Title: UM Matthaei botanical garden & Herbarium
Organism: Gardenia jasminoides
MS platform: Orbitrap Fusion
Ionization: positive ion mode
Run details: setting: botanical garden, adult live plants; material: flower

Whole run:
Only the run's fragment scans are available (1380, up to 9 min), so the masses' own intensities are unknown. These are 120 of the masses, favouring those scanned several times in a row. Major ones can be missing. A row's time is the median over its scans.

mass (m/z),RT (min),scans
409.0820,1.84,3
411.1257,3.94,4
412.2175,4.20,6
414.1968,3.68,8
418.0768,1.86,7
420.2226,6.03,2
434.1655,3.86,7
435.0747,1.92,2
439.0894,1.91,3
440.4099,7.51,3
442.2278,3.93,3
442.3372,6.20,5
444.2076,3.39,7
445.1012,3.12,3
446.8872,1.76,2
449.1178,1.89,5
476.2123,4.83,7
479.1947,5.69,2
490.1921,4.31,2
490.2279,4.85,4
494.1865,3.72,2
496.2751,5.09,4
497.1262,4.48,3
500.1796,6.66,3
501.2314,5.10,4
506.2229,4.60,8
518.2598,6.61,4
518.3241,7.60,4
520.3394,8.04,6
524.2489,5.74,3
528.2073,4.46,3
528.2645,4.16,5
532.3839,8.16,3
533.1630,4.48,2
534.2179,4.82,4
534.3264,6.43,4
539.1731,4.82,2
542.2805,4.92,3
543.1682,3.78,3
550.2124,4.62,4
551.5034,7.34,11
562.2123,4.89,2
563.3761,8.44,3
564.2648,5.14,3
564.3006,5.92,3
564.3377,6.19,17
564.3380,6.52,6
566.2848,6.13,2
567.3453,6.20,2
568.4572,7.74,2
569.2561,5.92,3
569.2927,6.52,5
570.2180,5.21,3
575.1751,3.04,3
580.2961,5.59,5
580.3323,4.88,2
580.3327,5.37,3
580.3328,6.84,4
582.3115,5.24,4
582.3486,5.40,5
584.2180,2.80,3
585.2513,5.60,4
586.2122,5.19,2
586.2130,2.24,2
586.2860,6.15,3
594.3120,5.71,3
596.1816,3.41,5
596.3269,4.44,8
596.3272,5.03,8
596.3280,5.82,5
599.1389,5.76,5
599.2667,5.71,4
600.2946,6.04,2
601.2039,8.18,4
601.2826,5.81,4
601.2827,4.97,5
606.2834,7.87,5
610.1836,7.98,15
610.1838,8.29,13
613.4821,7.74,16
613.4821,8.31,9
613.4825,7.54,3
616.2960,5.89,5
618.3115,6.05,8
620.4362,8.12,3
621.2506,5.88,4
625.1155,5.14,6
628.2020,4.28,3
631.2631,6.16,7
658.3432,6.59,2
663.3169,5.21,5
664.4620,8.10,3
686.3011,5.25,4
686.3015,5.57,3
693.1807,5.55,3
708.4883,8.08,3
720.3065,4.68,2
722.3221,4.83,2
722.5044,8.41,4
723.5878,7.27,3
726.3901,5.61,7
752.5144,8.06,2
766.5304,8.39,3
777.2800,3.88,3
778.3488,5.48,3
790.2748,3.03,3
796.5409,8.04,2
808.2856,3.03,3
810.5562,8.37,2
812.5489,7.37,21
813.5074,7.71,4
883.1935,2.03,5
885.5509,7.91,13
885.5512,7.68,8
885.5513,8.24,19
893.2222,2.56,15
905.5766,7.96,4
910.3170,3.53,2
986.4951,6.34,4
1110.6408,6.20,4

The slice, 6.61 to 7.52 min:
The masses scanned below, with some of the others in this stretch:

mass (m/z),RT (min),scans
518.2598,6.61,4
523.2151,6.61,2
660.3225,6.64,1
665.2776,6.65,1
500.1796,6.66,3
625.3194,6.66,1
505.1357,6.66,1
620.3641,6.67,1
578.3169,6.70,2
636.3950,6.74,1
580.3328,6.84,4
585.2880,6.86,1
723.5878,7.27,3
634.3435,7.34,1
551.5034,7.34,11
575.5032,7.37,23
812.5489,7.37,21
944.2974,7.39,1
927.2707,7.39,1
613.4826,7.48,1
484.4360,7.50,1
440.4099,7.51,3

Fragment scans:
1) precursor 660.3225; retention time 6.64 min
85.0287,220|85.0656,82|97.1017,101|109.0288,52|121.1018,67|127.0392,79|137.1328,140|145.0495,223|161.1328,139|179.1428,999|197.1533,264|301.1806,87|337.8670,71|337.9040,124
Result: Tentative composition C31H50NO14+. Another ion of the same compound would help confirm this.
Peaks: 85.0287 = C4H5O2+; 85.0656 = C5H9O+; 97.1017 = C7H13+; 109.0288 = C6H5O2+; 121.1018 = C9H13+; 127.0392 = C6H7O3+; 137.1328 = C10H17+; 145.0495 = C6H9O4+; 161.1328 = C12H17+; 179.1428 = C12H19O+; 197.1533 = C12H21O2+; 301.1806 = C19H25O3+

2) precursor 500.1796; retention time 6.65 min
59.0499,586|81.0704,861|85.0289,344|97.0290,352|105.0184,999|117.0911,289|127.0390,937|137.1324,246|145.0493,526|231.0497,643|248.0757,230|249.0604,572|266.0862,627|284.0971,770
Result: Ion formula C19H34NO12S+; adduct and structure open.
Peaks: 59.0499 = C3H7O+; 81.0704 = C6H9+; 85.0289 = C4H5O2+; 97.0290 = C5H5O2+; 105.0184 = C3H5O4+; 117.0911 = C6H13O2+; 127.0390 = C6H7O3+; 137.1324 = C10H17+; 145.0493 = C6H9O4+; 231.0497 = C9H11O7+; 248.0757 = C9H14NO7+; 249.0604 = C9H13O8+; 266.0862 = C9H16NO8+; 284.0971 = C9H18NO9+

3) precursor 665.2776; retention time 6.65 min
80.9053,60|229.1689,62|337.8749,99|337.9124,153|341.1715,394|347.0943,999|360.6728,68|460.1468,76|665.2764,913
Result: Tentative composition C31H46NaO14+.
Peaks: 341.1715 = C19H26NaO4+; 347.0943 = C12H20NaO10+; 665.2764 = precursor

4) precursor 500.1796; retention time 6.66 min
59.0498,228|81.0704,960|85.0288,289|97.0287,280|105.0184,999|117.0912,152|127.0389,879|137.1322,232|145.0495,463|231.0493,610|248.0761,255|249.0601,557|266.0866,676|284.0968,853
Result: Ion formula C19H34NO12S+; adduct and structure open.
Peaks: 59.0498 = C3H7O+; 81.0704 = C6H9+; 85.0288 = C4H5O2+; 97.0287 = C5H5O2+; 105.0184 = C3H5O4+; 117.0912 = C6H13O2+; 127.0389 = C6H7O3+; 137.1322 = C10H17+; 145.0495 = C6H9O4+; 231.0493 = C9H11O7+; 248.0761 = C9H14NO7+; 249.0601 = C9H13O8+; 266.0866 = C9H16NO8+; 284.0968 = C9H18NO9+

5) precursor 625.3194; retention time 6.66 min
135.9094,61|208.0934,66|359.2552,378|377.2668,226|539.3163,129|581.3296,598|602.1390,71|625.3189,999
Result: Ion C30H50NaO12+, likely [M+Na]+ of C30H50O12; structure open.
Peaks: 359.2552 = C21H36NaO3+; 377.2668 = C21H38NaO4+; 581.3296 = C29H50NaO10+; 625.3189 = precursor

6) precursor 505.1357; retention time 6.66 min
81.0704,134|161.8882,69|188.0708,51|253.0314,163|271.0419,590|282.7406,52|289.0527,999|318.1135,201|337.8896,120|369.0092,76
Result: Ion C19H30NaO12S+, likely [M+Na]+ of C19H30O12S; structure open. Another ion of the same compound would help confirm this.
Peaks: 81.0704 = C6H9+; 289.0527 = C9H14NaO9+; 318.1135 = C14H22O6S+•; 369.0092 = C9H14NaO12S+

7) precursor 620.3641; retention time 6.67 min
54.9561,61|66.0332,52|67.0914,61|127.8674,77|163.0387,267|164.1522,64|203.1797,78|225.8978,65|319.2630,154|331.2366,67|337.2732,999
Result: Comes out with scan 5, and the two masses fit one molecule, C30H50O12, as [M+Na]+ there and [M+NH4]+ here. The ion is then C30H54NO12+.
Peaks: 163.0387 = C9H7O3+; 203.1797 = C15H23+; 319.2630 = C21H35O2+; 337.2732 = C21H37O3+

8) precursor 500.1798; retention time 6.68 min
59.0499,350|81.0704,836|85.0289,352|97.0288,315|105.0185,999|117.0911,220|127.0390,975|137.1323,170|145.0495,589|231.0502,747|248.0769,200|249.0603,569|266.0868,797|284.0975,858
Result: Elutes with scan 6, and the two masses fit one molecule, C19H30O12S, as [M+Na]+ there and [M+NH4]+ here. That would make the ion C19H34NO12S+.
Peaks: 59.0499 = C3H7O+; 81.0704 = C6H9+; 85.0289 = C4H5O2+; 97.0288 = C5H5O2+; 105.0185 = C3H5O4+; 117.0911 = C6H13O2+; 127.0390 = C6H7O3+; 137.1323 = C10H17+; 145.0495 = C6H9O4+; 231.0502 = C9H11O7+; 248.0769 = C9H14NO7+; 249.0603 = C9H13O8+; 266.0868 = C9H16NO8+; 284.0975 = C9H18NO9+

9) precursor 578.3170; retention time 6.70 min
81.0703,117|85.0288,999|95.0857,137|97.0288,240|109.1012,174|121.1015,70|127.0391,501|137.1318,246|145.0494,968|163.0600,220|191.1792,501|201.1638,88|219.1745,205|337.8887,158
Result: Ion C27H48NO12+, likely [M+NH4]+ of C27H44O12; structure open.
Peaks: 81.0703 = C6H9+; 85.0288 = C4H5O2+; 95.0857 = C7H11+; 97.0288 = C5H5O2+; 109.1012 = C8H13+; 121.1015 = C9H13+; 127.0391 = C6H7O3+; 137.1318 = C10H17+; 145.0494 = C6H9O4+; 163.0600 = C6H11O5+; 191.1792 = C14H23+; 201.1638 = C15H21+; 219.1745 = C15H23O+

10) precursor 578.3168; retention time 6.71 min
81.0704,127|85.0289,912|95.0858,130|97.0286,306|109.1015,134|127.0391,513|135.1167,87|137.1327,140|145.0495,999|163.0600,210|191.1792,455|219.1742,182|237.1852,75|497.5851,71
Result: Ion C27H48NO12+, likely [M+NH4]+ of C27H44O12; structure open.
Peaks: 81.0704 = C6H9+; 85.0289 = C4H5O2+; 95.0858 = C7H11+; 97.0286 = C5H5O2+; 109.1015 = C8H13+; 127.0391 = C6H7O3+; 135.1167 = C10H15+; 137.1327 = C10H17+; 145.0495 = C6H9O4+; 163.0600 = C6H11O5+; 191.1792 = C14H23+; 219.1742 = C15H23O+; 237.1852 = C15H25O2+

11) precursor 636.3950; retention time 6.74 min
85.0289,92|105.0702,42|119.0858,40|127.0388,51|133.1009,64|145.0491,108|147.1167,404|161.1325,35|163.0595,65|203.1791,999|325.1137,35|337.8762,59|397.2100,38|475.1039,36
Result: Tentative composition C31H58NO12+.
Peaks: 85.0289 = C4H5O2+; 105.0702 = C8H9+; 119.0858 = C9H11+; 127.0388 = C6H7O3+; 133.1009 = C10H13+; 145.0491 = C6H9O4+; 147.1167 = C11H15+; 163.0595 = C6H11O5+; 203.1791 = C15H23+

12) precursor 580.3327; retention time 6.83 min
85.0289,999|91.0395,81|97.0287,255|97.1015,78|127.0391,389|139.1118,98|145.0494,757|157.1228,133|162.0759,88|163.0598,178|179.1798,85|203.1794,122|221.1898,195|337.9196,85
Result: Ion C27H50NO12+, likely [M+NH4]+ of C27H46O12; structure open.
Peaks: 85.0289 = C4H5O2+; 91.0395 = C3H7O3+; 97.0287 = C5H5O2+; 97.1015 = C7H13+; 127.0391 = C6H7O3+; 139.1118 = C9H15O+; 145.0494 = C6H9O4+; 157.1228 = C9H17O2+; 162.0759 = C6H12NO4+; 163.0598 = C6H11O5+; 179.1798 = C13H23+; 203.1794 = C15H23+; 221.1898 = C15H25O+

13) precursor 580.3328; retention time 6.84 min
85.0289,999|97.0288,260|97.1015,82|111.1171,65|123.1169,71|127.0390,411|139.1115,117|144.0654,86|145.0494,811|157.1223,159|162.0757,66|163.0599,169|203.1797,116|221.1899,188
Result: Ion C27H50NO12+, likely [M+NH4]+ of C27H46O12; structure open.
Peaks: 85.0289 = C4H5O2+; 97.0288 = C5H5O2+; 97.1015 = C7H13+; 111.1171 = C8H15+; 123.1169 = C9H15+; 127.0390 = C6H7O3+; 139.1115 = C9H15O+; 145.0494 = C6H9O4+; 157.1223 = C9H17O2+; 162.0757 = C6H12NO4+; 163.0599 = C6H11O5+; 203.1797 = C15H23+; 221.1899 = C15H25O+

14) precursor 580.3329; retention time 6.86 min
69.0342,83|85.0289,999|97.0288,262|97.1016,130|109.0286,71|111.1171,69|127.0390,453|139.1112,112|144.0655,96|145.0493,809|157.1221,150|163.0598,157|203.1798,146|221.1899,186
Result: Ion C27H50NO12+, likely [M+NH4]+ of C27H46O12; structure open.
Peaks: 69.0342 = C4H5O+; 85.0289 = C4H5O2+; 97.0288 = C5H5O2+; 97.1016 = C7H13+; 109.0286 = C6H5O2+; 111.1171 = C8H15+; 127.0390 = C6H7O3+; 139.1112 = C9H15O+; 145.0493 = C6H9O4+; 157.1221 = C9H17O2+; 163.0598 = C6H11O5+; 203.1798 = C15H23+; 221.1899 = C15H25O+

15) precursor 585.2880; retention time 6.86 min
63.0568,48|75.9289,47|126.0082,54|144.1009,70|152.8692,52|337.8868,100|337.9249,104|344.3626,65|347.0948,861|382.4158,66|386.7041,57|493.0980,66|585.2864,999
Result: Comes out with scan 12, and together they fit one molecule, C27H46O12, as [M+NH4]+ there and [M+Na]+ here. So this ion is probably C27H46NaO12+.
Peaks: 347.0948 = C12H20NaO10+; 585.2864 = precursor

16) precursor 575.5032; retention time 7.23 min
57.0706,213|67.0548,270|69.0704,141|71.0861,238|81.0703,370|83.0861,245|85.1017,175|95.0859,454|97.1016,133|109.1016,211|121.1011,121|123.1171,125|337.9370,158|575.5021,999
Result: Ion C37H67O4+, likely [M+H-H2O]+ of C37H68O5; structure open.
Peaks: 57.0706 = C4H9+; 67.0548 = C5H7+; 69.0704 = C5H9+; 71.0861 = C5H11+; 81.0703 = C6H9+; 83.0861 = C6H11+; 85.1017 = C6H13+; 95.0859 = C7H11+; 97.1016 = C7H13+; 109.1016 = C8H13+; 121.1011 = C9H13+; 123.1171 = C9H15+; 575.5021 = precursor

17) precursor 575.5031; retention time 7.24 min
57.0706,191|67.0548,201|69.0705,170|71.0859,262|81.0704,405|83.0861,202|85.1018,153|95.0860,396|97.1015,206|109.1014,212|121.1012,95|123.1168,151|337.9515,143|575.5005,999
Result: Ion C37H67O4+, likely [M+H-H2O]+ of C37H68O5; structure open.
Peaks: 57.0706 = C4H9+; 67.0548 = C5H7+; 69.0705 = C5H9+; 71.0859 = C5H11+; 81.0704 = C6H9+; 83.0861 = C6H11+; 85.1018 = C6H13+; 95.0860 = C7H11+; 97.1015 = C7H13+; 109.1014 = C8H13+; 121.1012 = C9H13+; 123.1168 = C9H15+; 575.5005 = precursor

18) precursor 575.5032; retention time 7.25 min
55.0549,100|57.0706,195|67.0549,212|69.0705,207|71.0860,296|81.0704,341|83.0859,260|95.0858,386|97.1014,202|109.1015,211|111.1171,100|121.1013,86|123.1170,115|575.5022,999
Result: Ion C37H67O4+, likely [M+H-H2O]+ of C37H68O5; structure open.
Peaks: 55.0549 = C4H7+; 57.0706 = C4H9+; 67.0549 = C5H7+; 69.0705 = C5H9+; 71.0860 = C5H11+; 81.0704 = C6H9+; 83.0859 = C6H11+; 95.0858 = C7H11+; 97.1014 = C7H13+; 109.1015 = C8H13+; 111.1171 = C8H15+; 121.1013 = C9H13+; 123.1170 = C9H15+; 575.5022 = precursor

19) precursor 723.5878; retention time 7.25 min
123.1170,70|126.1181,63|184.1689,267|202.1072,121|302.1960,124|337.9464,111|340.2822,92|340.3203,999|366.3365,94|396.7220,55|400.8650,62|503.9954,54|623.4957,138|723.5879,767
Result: Ion C42H79N2O7+, likely [M+H]+ of C42H78N2O7; structure open. A better scan would help confirm this.
Peaks: 123.1170 = C9H15+; 184.1689 = C11H22NO+; 202.1072 = C9H16NO4+; 302.1960 = C15H28NO5+; 340.3203 = C21H42NO2+; 366.3365 = C23H44NO2+; 723.5879 = precursor
Structure candidates for C42H78N2O7 [M+H]+, most likely first: 0.12 CCCCCCCCCCCCCCCC(=O)OCCN1C(C)(C)CC(OC(=O)CCC(=O)OC2CC(C)(C)N(CCO)C(C)(C)C2)CC1(C)C (in silico); 0.88 not listed

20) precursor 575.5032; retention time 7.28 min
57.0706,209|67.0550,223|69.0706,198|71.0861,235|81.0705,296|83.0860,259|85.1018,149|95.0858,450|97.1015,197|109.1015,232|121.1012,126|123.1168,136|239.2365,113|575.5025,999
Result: Ion C37H67O4+, likely [M+H-H2O]+ of C37H68O5; structure open.
Peaks: 57.0706 = C4H9+; 67.0550 = C5H7+; 69.0706 = C5H9+; 71.0861 = C5H11+; 81.0705 = C6H9+; 83.0860 = C6H11+; 85.1018 = C6H13+; 95.0858 = C7H11+; 97.1015 = C7H13+; 109.1015 = C8H13+; 121.1012 = C9H13+; 123.1168 = C9H15+; 239.2365 = C16H31O+; 575.5025 = precursor

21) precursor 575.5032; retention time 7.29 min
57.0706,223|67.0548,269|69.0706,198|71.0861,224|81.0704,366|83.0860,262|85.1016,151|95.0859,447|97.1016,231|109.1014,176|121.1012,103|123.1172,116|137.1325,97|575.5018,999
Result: Ion C37H67O4+, likely [M+H-H2O]+ of C37H68O5; structure open.
Peaks: 57.0706 = C4H9+; 67.0548 = C5H7+; 69.0706 = C5H9+; 71.0861 = C5H11+; 81.0704 = C6H9+; 83.0860 = C6H11+; 85.1016 = C6H13+; 95.0859 = C7H11+; 97.1016 = C7H13+; 109.1014 = C8H13+; 121.1012 = C9H13+; 123.1172 = C9H15+; 137.1325 = C10H17+; 575.5018 = precursor

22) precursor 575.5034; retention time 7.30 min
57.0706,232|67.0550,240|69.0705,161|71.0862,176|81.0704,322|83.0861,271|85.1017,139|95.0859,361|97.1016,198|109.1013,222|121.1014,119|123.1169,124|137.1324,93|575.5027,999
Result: Ion C37H67O4+, likely [M+H-H2O]+ of C37H68O5; structure open.
Peaks: 57.0706 = C4H9+; 67.0550 = C5H7+; 69.0705 = C5H9+; 71.0862 = C5H11+; 81.0704 = C6H9+; 83.0861 = C6H11+; 85.1017 = C6H13+; 95.0859 = C7H11+; 97.1016 = C7H13+; 109.1013 = C8H13+; 121.1014 = C9H13+; 123.1169 = C9H15+; 137.1324 = C10H17+; 575.5027 = precursor

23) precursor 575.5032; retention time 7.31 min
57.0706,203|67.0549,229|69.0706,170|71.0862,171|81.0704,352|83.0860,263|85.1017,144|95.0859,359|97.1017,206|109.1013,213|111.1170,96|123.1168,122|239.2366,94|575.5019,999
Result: Ion C37H67O4+, likely [M+H-H2O]+ of C37H68O5; structure open.
Peaks: 57.0706 = C4H9+; 67.0549 = C5H7+; 69.0706 = C5H9+; 71.0862 = C5H11+; 81.0704 = C6H9+; 83.0860 = C6H11+; 85.1017 = C6H13+; 95.0859 = C7H11+; 97.1017 = C7H13+; 109.1013 = C8H13+; 111.1170 = C8H15+; 123.1168 = C9H15+; 239.2366 = C16H31O+; 575.5019 = precursor

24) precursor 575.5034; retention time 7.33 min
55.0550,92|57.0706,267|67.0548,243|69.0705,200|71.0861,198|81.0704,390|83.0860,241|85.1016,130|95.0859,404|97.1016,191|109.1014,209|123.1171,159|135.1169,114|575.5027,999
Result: Ion C37H67O4+, likely [M+H-H2O]+ of C37H68O5; structure open. Likely class: Glycerolipids.
Peaks: 55.0550 = C4H7+; 57.0706 = C4H9+; 67.0548 = C5H7+; 69.0705 = C5H9+; 71.0861 = C5H11+; 81.0704 = C6H9+; 83.0860 = C6H11+; 85.1016 = C6H13+; 95.0859 = C7H11+; 97.1016 = C7H13+; 109.1014 = C8H13+; 123.1171 = C9H15+; 135.1169 = C10H15+; 575.5027 = precursor

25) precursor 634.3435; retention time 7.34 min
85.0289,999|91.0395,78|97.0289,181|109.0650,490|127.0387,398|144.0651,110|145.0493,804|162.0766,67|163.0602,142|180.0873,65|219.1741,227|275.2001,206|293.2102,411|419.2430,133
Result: Ion C30H52NO13+, likely [M+NH4]+ of C30H48O13; structure open.
Peaks: 85.0289 = C4H5O2+; 91.0395 = C3H7O3+; 97.0289 = C5H5O2+; 109.0650 = C7H9O+; 127.0387 = C6H7O3+; 145.0493 = C6H9O4+; 162.0766 = C6H12NO4+; 163.0602 = C6H11O5+; 180.0873 = C6H14NO5+; 219.1741 = C15H23O+; 275.2001 = C18H27O2+; 293.2102 = C18H29O3+

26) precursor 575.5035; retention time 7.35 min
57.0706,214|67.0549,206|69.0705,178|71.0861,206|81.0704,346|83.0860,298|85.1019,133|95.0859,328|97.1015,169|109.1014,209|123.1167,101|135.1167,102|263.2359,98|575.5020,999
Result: Ion C37H67O4+, likely [M+H-H2O]+ of C37H68O5; structure open.
Peaks: 57.0706 = C4H9+; 67.0549 = C5H7+; 69.0705 = C5H9+; 71.0861 = C5H11+; 81.0704 = C6H9+; 83.0860 = C6H11+; 85.1019 = C6H13+; 95.0859 = C7H11+; 97.1015 = C7H13+; 109.1014 = C8H13+; 123.1167 = C9H15+; 135.1167 = C10H15+; 575.5020 = precursor

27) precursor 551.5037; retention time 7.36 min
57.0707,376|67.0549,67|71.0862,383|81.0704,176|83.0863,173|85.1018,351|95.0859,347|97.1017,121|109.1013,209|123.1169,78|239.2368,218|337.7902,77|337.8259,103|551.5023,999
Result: Tentative composition C35H67O4+.
Peaks: 57.0707 = C4H9+; 67.0549 = C5H7+; 71.0862 = C5H11+; 81.0704 = C6H9+; 83.0863 = C6H11+; 85.1018 = C6H13+; 95.0859 = C7H11+; 97.1017 = C7H13+; 109.1013 = C8H13+; 123.1169 = C9H15+; 239.2368 = C16H31O+; 551.5023 = precursor

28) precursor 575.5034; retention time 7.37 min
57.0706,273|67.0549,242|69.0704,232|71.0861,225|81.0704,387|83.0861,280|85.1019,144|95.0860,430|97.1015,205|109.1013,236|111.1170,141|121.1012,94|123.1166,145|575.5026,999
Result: Ion C37H67O4+, likely [M+H-H2O]+ of C37H68O5; structure open. Likely class: Glycerolipids.
Peaks: 57.0706 = C4H9+; 67.0549 = C5H7+; 69.0704 = C5H9+; 71.0861 = C5H11+; 81.0704 = C6H9+; 83.0861 = C6H11+; 85.1019 = C6H13+; 95.0860 = C7H11+; 97.1015 = C7H13+; 109.1013 = C8H13+; 111.1170 = C8H15+; 121.1012 = C9H13+; 123.1166 = C9H15+; 575.5026 = precursor

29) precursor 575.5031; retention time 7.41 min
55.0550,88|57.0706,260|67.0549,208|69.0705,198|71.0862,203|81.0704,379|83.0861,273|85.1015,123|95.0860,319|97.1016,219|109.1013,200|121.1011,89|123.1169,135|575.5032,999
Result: Ion C37H67O4+, likely [M+H-H2O]+ of C37H68O5; structure open. Likely class: Glycerolipids.
Peaks: 55.0550 = C4H7+; 57.0706 = C4H9+; 67.0549 = C5H7+; 69.0705 = C5H9+; 71.0862 = C5H11+; 81.0704 = C6H9+; 83.0861 = C6H11+; 85.1015 = C6H13+; 95.0860 = C7H11+; 97.1016 = C7H13+; 109.1013 = C8H13+; 121.1011 = C9H13+; 123.1169 = C9H15+; 575.5032 = precursor

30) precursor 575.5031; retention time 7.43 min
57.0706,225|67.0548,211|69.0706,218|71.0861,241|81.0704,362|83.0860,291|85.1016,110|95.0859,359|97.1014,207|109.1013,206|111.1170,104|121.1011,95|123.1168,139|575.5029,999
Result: Ion C37H67O4+, likely [M+H-H2O]+ of C37H68O5; structure open.
Peaks: 57.0706 = C4H9+; 67.0548 = C5H7+; 69.0706 = C5H9+; 71.0861 = C5H11+; 81.0704 = C6H9+; 83.0860 = C6H11+; 85.1016 = C6H13+; 95.0859 = C7H11+; 97.1014 = C7H13+; 109.1013 = C8H13+; 111.1170 = C8H15+; 121.1011 = C9H13+; 123.1168 = C9H15+; 575.5029 = precursor

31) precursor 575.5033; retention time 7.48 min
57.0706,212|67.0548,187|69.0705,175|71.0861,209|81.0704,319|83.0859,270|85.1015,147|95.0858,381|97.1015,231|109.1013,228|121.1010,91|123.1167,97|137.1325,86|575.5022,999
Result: Ion C37H67O4+, likely [M+H-H2O]+ of C37H68O5; structure open.
Peaks: 57.0706 = C4H9+; 67.0548 = C5H7+; 69.0705 = C5H9+; 71.0861 = C5H11+; 81.0704 = C6H9+; 83.0859 = C6H11+; 85.1015 = C6H13+; 95.0858 = C7H11+; 97.1015 = C7H13+; 109.1013 = C8H13+; 121.1010 = C9H13+; 123.1167 = C9H15+; 137.1325 = C10H17+; 575.5022 = precursor

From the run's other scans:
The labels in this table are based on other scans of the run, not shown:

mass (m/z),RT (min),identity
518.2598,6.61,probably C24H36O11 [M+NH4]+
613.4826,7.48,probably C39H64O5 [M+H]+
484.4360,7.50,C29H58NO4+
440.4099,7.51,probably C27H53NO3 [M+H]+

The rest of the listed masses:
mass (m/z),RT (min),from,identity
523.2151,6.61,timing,probably [M+Na]+ of the molecule that gives 518.2598 (C24H36O11)
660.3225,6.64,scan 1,tentatively C31H50NO14+
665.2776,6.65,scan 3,tentatively C31H46NaO14+
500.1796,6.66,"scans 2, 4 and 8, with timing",probably [M+NH4]+ of the molecule that gives 505.1357 (C19H30O12S)
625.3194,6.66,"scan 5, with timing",probably [M+Na]+ of the molecule that gives 620.3641 (C30H50O12)
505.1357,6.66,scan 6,probably C19H30O12S [M+Na]+
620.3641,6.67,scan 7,probably C30H50O12 [M+NH4]+
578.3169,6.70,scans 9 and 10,probably C27H44O12 [M+NH4]+
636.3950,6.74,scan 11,tentatively C31H58NO12+
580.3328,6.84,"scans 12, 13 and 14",probably C27H46O12 [M+NH4]+
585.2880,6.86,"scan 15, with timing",probably [M+Na]+ of the molecule that gives 580.3328 (C27H46O12)
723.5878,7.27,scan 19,probably C42H78N2O7 [M+H]+
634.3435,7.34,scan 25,probably C30H48O13 [M+NH4]+
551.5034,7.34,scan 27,tentatively C35H67O4+
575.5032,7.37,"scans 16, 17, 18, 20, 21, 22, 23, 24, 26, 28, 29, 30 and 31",probably C37H68O5 [M+H-H2O]+
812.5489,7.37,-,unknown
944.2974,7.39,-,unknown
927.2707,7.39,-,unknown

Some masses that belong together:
- At 6.61 min, 2 masses probably come from one molecule, C24H36O11: 518.2598 [M+NH4]+ and 523.2151 [M+Na]+.
- At 6.66 min, 2 masses probably come from one molecule, C19H30O12S: 505.1357 [M+Na]+ and 500.1796 [M+NH4]+.
- At 6.67 min, 2 masses probably come from one molecule, C30H50O12: 620.3641 [M+NH4]+ and 625.3194 [M+Na]+.
- At 6.84 min, 2 masses probably come from one molecule, C27H46O12: 580.3328 [M+NH4]+ and 585.2880 [M+Na]+.